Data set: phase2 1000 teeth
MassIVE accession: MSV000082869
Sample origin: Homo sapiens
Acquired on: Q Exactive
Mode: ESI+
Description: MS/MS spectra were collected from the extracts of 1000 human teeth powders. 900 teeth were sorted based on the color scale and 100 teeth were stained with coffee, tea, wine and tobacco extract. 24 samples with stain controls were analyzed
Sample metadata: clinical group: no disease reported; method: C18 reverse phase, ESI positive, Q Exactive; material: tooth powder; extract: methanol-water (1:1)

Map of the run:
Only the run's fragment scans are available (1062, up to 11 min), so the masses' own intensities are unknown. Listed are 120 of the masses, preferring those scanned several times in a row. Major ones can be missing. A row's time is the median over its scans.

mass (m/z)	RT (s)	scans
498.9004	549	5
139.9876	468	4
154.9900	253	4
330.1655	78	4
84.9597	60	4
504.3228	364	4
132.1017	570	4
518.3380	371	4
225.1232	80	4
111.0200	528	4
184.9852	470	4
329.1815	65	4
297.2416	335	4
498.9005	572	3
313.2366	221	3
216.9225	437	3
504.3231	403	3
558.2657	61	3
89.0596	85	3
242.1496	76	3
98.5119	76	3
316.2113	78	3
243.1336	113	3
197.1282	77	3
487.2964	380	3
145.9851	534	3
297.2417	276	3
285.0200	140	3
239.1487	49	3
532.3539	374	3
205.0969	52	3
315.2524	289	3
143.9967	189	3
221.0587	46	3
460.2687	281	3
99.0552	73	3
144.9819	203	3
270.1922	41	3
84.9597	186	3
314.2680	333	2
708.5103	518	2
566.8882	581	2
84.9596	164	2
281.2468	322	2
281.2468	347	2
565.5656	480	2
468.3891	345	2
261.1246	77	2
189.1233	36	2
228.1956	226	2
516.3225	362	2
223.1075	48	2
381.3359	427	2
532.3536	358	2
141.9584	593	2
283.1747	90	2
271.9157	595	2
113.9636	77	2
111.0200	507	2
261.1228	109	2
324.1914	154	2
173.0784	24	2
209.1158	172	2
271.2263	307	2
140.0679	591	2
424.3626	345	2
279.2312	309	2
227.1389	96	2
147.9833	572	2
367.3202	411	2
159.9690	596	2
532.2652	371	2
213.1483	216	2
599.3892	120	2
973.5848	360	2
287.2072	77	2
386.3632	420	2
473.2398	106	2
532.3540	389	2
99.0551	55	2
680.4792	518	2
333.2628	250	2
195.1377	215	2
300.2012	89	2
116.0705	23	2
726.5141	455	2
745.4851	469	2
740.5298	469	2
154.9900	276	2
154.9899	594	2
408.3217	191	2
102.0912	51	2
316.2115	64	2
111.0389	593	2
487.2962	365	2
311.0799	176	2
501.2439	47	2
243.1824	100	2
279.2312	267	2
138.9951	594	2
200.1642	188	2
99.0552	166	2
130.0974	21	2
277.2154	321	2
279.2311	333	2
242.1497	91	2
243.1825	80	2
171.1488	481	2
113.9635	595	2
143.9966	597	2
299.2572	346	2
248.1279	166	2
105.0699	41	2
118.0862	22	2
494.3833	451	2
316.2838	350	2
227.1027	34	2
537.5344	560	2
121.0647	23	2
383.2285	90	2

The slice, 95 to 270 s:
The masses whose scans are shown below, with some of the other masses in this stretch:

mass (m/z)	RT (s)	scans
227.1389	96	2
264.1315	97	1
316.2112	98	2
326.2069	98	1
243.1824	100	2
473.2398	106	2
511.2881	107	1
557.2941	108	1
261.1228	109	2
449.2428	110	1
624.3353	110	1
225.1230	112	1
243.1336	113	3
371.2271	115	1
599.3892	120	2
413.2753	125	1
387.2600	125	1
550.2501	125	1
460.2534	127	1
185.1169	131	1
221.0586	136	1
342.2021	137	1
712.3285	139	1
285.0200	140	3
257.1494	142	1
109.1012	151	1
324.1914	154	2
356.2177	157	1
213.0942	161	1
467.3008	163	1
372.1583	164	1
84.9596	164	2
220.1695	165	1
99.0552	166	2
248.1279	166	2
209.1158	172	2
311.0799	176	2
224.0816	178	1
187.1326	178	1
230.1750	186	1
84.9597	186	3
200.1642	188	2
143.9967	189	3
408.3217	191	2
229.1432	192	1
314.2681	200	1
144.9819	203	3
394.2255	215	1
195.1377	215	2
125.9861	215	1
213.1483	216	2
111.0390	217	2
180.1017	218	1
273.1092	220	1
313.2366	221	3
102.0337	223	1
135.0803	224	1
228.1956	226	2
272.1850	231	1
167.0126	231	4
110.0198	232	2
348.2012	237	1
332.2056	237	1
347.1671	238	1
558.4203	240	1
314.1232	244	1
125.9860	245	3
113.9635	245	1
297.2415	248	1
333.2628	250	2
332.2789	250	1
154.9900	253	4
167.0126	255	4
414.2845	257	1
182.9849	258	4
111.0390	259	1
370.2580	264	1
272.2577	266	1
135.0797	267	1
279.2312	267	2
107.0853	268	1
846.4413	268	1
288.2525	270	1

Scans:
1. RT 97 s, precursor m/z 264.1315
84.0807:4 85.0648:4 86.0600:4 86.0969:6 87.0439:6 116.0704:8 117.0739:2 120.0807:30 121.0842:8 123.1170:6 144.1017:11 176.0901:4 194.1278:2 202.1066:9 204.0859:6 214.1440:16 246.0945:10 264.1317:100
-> The ion is C11H19N3NaO3+. Class: Carboxylic acids and derivatives. Another ion of the same compound would help confirm this.
Peaks:
  84.0807 C5H10N+ loss of C6H9N2NaO3
  85.0648 C5H9O+ loss of C6H10N3NaO2
  86.0600 C4H8NO+ loss of C7H11N2NaO2
  86.0969 C5H12N+ loss of C6H7N2NaO3
  87.0439 C4H7O2+ loss of C7H12N3NaO
  116.0704 C5H10NO2+ loss of C6H9N2NaO
  120.0807 C8H10N+ loss of C3H9N2NaO3
  123.1170 C9H15+ loss of C2H4N3NaO3
  144.1017 C7H14NO2+ loss of C4H5N2NaO
  202.1066 C10H15N2NaO+•
  204.0859 C9H13N2NaO2+•
  264.1317 precursor

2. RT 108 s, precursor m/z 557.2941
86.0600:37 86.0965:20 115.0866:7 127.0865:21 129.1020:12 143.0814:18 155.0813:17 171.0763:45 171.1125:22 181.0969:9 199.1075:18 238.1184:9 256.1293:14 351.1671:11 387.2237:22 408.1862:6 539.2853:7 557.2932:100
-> C24H41N6O9+; most likely C24H40N6O9 as [M+H]+. No structure assigned.
Peaks:
  86.0600 C4H8NO+
  86.0965 C5H12N+
  115.0866 C5H11N2O+
  127.0865 C6H11N2O+
  129.1020 C6H13N2O+
  143.0814 C6H11N2O2+
  155.0813 C7H11N2O2+
  171.0763 C7H11N2O3+
  171.1125 C8H15N2O2+
  181.0969 C9H13N2O2+
  199.1075 C9H15N2O3+
  238.1184 C11H16N3O3+
  256.1293 C11H18N3O4+
  351.1671 C16H23N4O5+
  387.2237 C17H31N4O6+ loss of C7H10N2O3
  408.1862 C18H26N5O6+ loss of C6H15NO3
  557.2932 precursor

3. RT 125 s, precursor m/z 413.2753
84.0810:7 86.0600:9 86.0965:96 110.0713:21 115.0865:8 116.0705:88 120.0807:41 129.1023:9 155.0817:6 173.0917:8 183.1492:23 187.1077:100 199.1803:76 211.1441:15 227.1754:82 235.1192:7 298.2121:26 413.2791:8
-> C20H37N4O5+; most likely C20H36N4O5 as [M+H]+. No structure assigned.
Possible structures for C20H36N4O5 [M+H]+ (probability):
  CC(C)CC(N)C(=O)NC(CC(C)C)C(=O)NC(C)C(=O)N1CCCC1C(=O)O, p=18%
  CCC(C)C(N)C(=O)NC(CC(C)C)C(=O)NC(C)C(=O)N1CCCC1C(=O)O, p=4%
  CCC(C)C(NC(=O)C(N)CC(C)C)C(=O)NC(C)C(=O)N1CCCC1C(=O)O (in silico), p=4%
  none of these, p=74%
Peaks:
  84.0810 C5H10N+
  86.0600 C4H8NO+
  86.0965 C5H12N+
  110.0713 C5H8N3+
  115.0865 C5H11N2O+
  116.0705 C5H10NO2+
  120.0807 C8H10N+
  129.1023 C6H13N2O+
  155.0817 C7H11N2O2+
  173.0917 C7H13N2O3+
  183.1492 C10H19N2O+
  187.1077 C8H15N2O3+
  199.1803 C11H23N2O+
  211.1441 C11H19N2O2+
  227.1754 C12H23N2O2+ loss of C8H14N2O3
  298.2121 C15H28N3O3+ loss of C5H9NO2
  413.2791 precursor

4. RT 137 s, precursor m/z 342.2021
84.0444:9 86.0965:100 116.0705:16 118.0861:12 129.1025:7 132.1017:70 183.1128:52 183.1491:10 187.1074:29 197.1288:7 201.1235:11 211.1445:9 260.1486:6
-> C16H28N3O5+; most likely C16H27N3O5 as [M+H]+. No structure assigned.
Peaks:
  84.0444 C4H6NO+
  86.0965 C5H12N+
  116.0705 C5H10NO2+
  118.0861 C5H12NO2+
  129.1025 C6H13N2O+
  132.1017 C6H14NO2+
  183.1128 C9H15N2O2+ loss of C7H13NO3
  183.1491 C10H19N2O+ loss of C6H9NO4
  187.1074 C8H15N2O3+ loss of C8H13NO2
  197.1288 C10H17N2O2+ loss of C6H11NO3
  201.1235 C9H17N2O3+ loss of C7H11NO2
  211.1445 C11H19N2O2+ loss of C5H9NO3
  260.1486 C12H22NO5+ loss of C4H6N2

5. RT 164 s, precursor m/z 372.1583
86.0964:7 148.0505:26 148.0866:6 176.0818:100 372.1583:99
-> [M+H]+ of C19H22ClN5O: Trazodone, O=c1n(CCCN2CCN(c3cccc(Cl)c3)CC2)nc2ccccn12.
Possible structures for C19H22ClN5O [M+H]+ (probability):
  Trazodone, O=c1n(CCCN2CCN(c3cccc(Cl)c3)CC2)nc2ccccn12, p=99%
  none of these, p=1%
Peaks:
  86.0964 C5H12N+
  148.0505 C7H6N3O+
  148.0866 C8H10N3+
  176.0818 C9H10N3O+ loss of C10H13ClN2
  372.1583 precursor

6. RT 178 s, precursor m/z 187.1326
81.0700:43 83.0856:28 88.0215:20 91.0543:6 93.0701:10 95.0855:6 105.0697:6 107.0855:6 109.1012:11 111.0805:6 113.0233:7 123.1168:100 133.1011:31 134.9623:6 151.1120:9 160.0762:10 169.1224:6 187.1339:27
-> C10H19O3+; most likely C10H18O3 as [M+H]+. No structure assigned.
Peaks:
  81.0700 C6H9+ loss of C4H10O3
  83.0856 C6H11+ loss of C4H8O3
  91.0543 C7H7+
  93.0701 C7H9+
  95.0855 C7H11+ loss of C3H8O3
  105.0697 C8H9+
  107.0855 C8H11+
  109.1012 C8H13+ loss of C2H6O3
  111.0805 C7H11O+ loss of C3H8O2
  123.1168 C9H15+ loss of CH2O2 + H2O
  133.1011 C10H13+ loss of 3 H2O
  151.1120 C10H15O+ loss of 2 H2O
  169.1224 C10H17O2+ loss of H2O
  187.1339 precursor

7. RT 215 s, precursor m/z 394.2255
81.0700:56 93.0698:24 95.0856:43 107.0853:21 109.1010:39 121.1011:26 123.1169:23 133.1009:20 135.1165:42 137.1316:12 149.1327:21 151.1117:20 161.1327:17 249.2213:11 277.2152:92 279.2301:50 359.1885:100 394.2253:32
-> C18H36NO6S+; most likely C18H32O6S as [M+NH4]+. No structure assigned.
Peaks:
  81.0700 C6H9+
  93.0698 C7H9+
  95.0856 C7H11+
  107.0853 C8H11+
  109.1010 C8H13+
  121.1011 C9H13+
  123.1169 C9H15+
  133.1009 C10H13+
  135.1165 C10H15+
  137.1316 C10H17+
  149.1327 C11H17+
  151.1117 C10H15O+
  161.1327 C12H17+
  249.2213 C17H29O+
  359.1885 C18H31O5S+ loss of H2O + NH3
  394.2253 precursor

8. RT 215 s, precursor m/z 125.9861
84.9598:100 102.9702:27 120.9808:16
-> Reads as calcium adduct ion (CaC3H4NO2+).

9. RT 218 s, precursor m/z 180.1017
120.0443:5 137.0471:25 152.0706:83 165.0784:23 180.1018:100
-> [M+H]+ of C10H13NO2; best candidate, uncertain: ethyl 4-(methylamino)benzoate, CCOC(=O)c1ccc(NC)cc1. Class: Benzene and substituted derivatives.
Possible structures for C10H13NO2 [M+H]+ (probability):
  ethyl 4-(methylamino)benzoate, CCOC(=O)c1ccc(NC)cc1, p=54%
  none of these, p=46%
Peaks:
  120.0443 C7H6NO+ loss of C3H8O
  137.0471 C7H7NO2+•
  152.0706 C8H10NO2+ loss of C2H4
  165.0784 C9H11NO2+•
  180.1018 precursor

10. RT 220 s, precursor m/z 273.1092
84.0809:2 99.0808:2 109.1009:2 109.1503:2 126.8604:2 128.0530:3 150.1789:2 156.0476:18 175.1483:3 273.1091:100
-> Low-mass fragments fit 109.1009 C8H13+, 99.0808 C6H11O+, 84.0809 C5H10N+.

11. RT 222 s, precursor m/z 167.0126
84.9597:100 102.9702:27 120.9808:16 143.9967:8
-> Likely inorganic or metal-containing ion.

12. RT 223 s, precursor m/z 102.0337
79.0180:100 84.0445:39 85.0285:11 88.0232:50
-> Ion formula probably C7H4N+. Another ion of the same compound would help confirm this. Much of the strong signal is not assigned to this ion.

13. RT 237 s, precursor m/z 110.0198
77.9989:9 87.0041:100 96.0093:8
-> Likely inorganic or metal-containing ion. A better scan would help confirm this.

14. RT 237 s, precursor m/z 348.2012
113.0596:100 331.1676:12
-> Ion formula probably C16H30NO7+.
Peaks:
  113.0596 C6H9O2+

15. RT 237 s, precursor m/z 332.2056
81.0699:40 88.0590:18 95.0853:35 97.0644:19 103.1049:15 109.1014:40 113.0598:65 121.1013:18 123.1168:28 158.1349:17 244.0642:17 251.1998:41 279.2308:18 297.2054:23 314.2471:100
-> Ion formula probably C16H30NO6+. A better scan would help confirm this.

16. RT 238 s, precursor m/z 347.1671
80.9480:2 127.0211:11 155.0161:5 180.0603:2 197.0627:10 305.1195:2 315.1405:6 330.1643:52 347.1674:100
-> Mass differences fit CH4O to 315.1405. Candidate ion formulas, none certain: C20H27O3S+, score 0.45.

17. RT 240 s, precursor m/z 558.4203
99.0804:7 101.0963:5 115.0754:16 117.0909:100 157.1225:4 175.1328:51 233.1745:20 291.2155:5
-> [M+NH4]+ of C27H56O10; best candidate, uncertain: PPG (9), CC(O)COC(C)COC(C)COC(C)COC(C)COC(C)COC(C)COC(C)COC(C)CO. Class: Organooxygen compounds.
Possible structures for C27H56O10 [M+NH4]+ (probability):
  PPG (9), CC(O)COC(C)COC(C)COC(C)COC(C)COC(C)COC(C)COC(C)COC(C)CO, p=67%
  none of these, p=33%
Peaks:
  99.0804 C6H11O+
  101.0963 C6H13O+
  115.0754 C6H11O2+
  117.0909 C6H13O2+
  157.1225 C9H17O2+
  175.1328 C9H19O3+
  233.1745 C12H25O4+
  291.2155 C15H31O5+

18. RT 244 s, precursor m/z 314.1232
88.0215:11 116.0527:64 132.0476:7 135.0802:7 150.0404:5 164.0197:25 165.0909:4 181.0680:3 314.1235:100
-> Candidate ion formulas, none certain: C15H24NO2S2+, score 0.73. Top candidate: [M+H]+ of C15H23NO2S2. Assuming C15H24NO2S2+: fragments: 181.0680 C10H13OS+, 165.0909 C10H13O2+, 164.0197 C5H10NOS2+, 150.0404 C5H12NS2+, 135.0802 C9H11O+, 132.0476 C5H10NOS+, 116.0527 C5H10NS+, 88.0215 C3H6NS+.

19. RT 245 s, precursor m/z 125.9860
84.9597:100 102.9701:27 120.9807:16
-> Reads as calcium adduct ion (CaC3H4NO2+).

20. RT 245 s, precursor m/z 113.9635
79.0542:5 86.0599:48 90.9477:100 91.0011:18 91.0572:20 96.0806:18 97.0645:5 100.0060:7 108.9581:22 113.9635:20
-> No confident match or formula.

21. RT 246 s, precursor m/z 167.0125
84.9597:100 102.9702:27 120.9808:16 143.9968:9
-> Likely inorganic or metal-containing ion.

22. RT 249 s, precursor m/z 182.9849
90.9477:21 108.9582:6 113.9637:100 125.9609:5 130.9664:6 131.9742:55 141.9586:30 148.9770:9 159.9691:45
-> Likely inorganic or metal-containing ion.

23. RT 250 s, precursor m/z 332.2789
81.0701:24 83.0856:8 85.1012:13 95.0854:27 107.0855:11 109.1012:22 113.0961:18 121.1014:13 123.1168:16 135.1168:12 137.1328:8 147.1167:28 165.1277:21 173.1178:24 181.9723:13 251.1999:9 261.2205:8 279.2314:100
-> C18H38NO4+; most likely C18H34O4 as [M+NH4]+. No structure assigned.
Peaks:
  81.0701 C6H9+
  83.0856 C6H11+
  85.1012 C6H13+
  95.0854 C7H11+
  107.0855 C8H11+
  109.1012 C8H13+
  113.0961 C7H13O+
  121.1014 C9H13+
  123.1168 C9H15+
  135.1168 C10H15+
  137.1328 C10H17+
  147.1167 C11H15+
  165.1277 C11H17O+
  173.1178 C9H17O3+ loss of C9H21NO
  251.1999 C16H27O2+
  261.2205 C18H29O+
  279.2314 C18H31O2+ loss of 2 H2O + NH3

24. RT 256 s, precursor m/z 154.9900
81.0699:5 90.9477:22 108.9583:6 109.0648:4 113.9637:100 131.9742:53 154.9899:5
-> Likely inorganic or metal-containing ion.

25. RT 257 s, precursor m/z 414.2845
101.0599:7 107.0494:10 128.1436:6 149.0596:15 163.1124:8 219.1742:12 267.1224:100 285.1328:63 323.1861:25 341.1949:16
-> The ion is C22H40NO6+. Much of the strong signal is not assigned to this ion.

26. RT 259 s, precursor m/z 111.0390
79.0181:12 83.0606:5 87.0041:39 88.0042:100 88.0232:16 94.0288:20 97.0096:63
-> No annotation.

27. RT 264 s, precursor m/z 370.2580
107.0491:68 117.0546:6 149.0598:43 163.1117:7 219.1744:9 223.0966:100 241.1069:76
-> The ion is C20H36NO5+.
Peaks:
  107.0491 C7H7O+
  117.0546 C5H9O3+
  149.0598 C9H9O2+
  163.1117 C11H15O+
  219.1744 C15H23O+ loss of C5H13NO4
  241.1069 C12H17O5+ loss of C8H19N

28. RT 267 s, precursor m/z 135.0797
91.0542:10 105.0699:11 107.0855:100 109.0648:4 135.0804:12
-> C9H11O+; most likely C9H10O as [M+H]+. No structure assigned. Class: Benzene and substituted derivatives.
Possible structures for C9H10O [M+H]+ (probability):
  3,4-Dimethylbenzaldehyde, Cc1ccc(C=O)cc1C, p=15%
  2,4-Dimethylbenzaldehyde, Cc1ccc(C=O)c(C)c1, p=7%
  3,5-Dimethylbenzaldehyde, Cc1cc(C)cc(C=O)c1, p=4%
  none of these, p=74%
Peaks:
  91.0542 C7H7+ loss of C2H4O
  105.0699 C8H9+ loss of CH2O
  107.0855 C8H11+ loss of CO
  109.0648 C7H9O+ loss of C2H2
  135.0804 precursor

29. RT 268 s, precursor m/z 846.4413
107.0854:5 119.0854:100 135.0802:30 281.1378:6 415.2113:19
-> Tentatively Dimethyldibenzylidene sorbitol, Cc1ccc(C2OC3COC(c4ccc(C)c(C)c4)OC3C(C(O)CO)O2)cc1C or a related isomer (C24H30O6, [2M+NH4]+). Another ion of the same compound would help confirm this.
Peaks:
  107.0854 C8H11+
  119.0854 C9H11+
  135.0802 C9H11O+
  281.1378 C15H21O5+
  415.2113 C24H31O6+

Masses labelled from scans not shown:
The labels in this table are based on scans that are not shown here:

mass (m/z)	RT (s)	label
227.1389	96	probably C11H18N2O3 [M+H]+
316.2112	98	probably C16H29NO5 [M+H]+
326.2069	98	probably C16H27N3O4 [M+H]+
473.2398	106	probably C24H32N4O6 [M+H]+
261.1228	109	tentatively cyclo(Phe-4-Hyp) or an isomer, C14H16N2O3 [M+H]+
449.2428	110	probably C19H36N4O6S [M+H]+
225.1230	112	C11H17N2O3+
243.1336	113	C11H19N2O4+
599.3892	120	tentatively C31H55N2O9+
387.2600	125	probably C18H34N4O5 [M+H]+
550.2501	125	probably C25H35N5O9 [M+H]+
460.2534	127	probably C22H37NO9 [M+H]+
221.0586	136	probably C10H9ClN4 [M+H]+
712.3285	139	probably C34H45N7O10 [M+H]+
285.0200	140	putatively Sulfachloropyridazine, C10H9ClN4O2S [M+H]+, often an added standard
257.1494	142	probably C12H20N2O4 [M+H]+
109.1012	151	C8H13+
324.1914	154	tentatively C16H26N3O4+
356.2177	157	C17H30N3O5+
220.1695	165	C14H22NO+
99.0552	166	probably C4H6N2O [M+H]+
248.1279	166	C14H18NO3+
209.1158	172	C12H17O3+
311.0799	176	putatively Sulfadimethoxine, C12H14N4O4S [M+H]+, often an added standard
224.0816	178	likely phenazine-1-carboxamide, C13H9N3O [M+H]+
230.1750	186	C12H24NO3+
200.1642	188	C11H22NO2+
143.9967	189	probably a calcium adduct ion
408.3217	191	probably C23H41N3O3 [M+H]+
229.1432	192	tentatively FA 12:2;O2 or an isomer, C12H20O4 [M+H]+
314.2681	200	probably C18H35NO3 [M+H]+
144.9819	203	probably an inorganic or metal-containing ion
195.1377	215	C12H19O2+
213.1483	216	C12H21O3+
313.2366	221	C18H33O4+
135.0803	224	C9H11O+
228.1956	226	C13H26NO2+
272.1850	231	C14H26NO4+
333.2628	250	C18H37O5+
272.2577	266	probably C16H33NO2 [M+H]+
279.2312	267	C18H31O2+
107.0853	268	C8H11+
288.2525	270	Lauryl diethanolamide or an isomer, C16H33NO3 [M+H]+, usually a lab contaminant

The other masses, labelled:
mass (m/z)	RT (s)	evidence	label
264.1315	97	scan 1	probably C11H19N3NaO3+
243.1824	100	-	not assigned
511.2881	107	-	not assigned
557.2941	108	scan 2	probably C24H40N6O9 [M+H]+
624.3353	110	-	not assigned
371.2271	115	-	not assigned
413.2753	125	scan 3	probably C20H36N4O5 [M+H]+
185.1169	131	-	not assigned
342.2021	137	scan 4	probably C16H27N3O5 [M+H]+
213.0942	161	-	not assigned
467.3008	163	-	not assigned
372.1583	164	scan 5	Trazodone, C19H22ClN5O [M+H]+
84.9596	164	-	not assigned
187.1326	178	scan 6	probably C10H18O3 [M+H]+
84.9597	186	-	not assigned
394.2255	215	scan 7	probably C18H32O6S [M+NH4]+
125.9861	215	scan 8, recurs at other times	probably a calcium adduct ion (perhaps background, or a peak's tail)
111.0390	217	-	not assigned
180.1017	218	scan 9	tentatively ethyl 4-(methylamino)benzoate, C10H13NO2 [M+H]+
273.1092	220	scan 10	not assigned
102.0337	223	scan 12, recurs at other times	tentatively C7H4N+ (the spectrum may be mixed) (perhaps background, or a peak's tail)
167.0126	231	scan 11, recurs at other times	probably an inorganic or metal-containing ion (perhaps background, or a peak's tail)
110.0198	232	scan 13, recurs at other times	probably an inorganic or metal-containing ion (perhaps background, or a peak's tail)
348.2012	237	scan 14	tentatively C16H30NO7+
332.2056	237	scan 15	tentatively C16H30NO6+
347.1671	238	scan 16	not assigned
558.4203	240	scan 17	tentatively PPG (9), C27H56O10 [M+NH4]+, usually a lab contaminant
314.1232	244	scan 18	not assigned
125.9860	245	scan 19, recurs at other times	probably a calcium adduct ion (perhaps background, or a peak's tail)
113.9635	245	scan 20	not assigned
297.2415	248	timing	probably [M+H-H2O]+ of the molecule that gives 332.2789 (C18H34O4)
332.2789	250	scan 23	probably C18H34O4 [M+NH4]+
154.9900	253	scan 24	probably an inorganic or metal-containing ion
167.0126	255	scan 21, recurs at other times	probably an inorganic or metal-containing ion (perhaps background, or a peak's tail)
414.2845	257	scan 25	probably C22H40NO6+ (the spectrum may be mixed)
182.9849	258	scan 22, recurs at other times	probably an inorganic or metal-containing ion (perhaps background, or a peak's tail)
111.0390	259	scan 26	not assigned
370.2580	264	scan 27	C20H36NO5+
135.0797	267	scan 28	probably C9H10O [M+H]+
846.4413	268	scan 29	tentatively Dimethyldibenzylidene sorbitol or an isomer, C24H30O6 [2M+NH4]+

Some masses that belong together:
- At 250 s, 2 masses probably come from one molecule, C18H34O4: 332.2789 [M+NH4]+ and 297.2415 [M+H-H2O]+.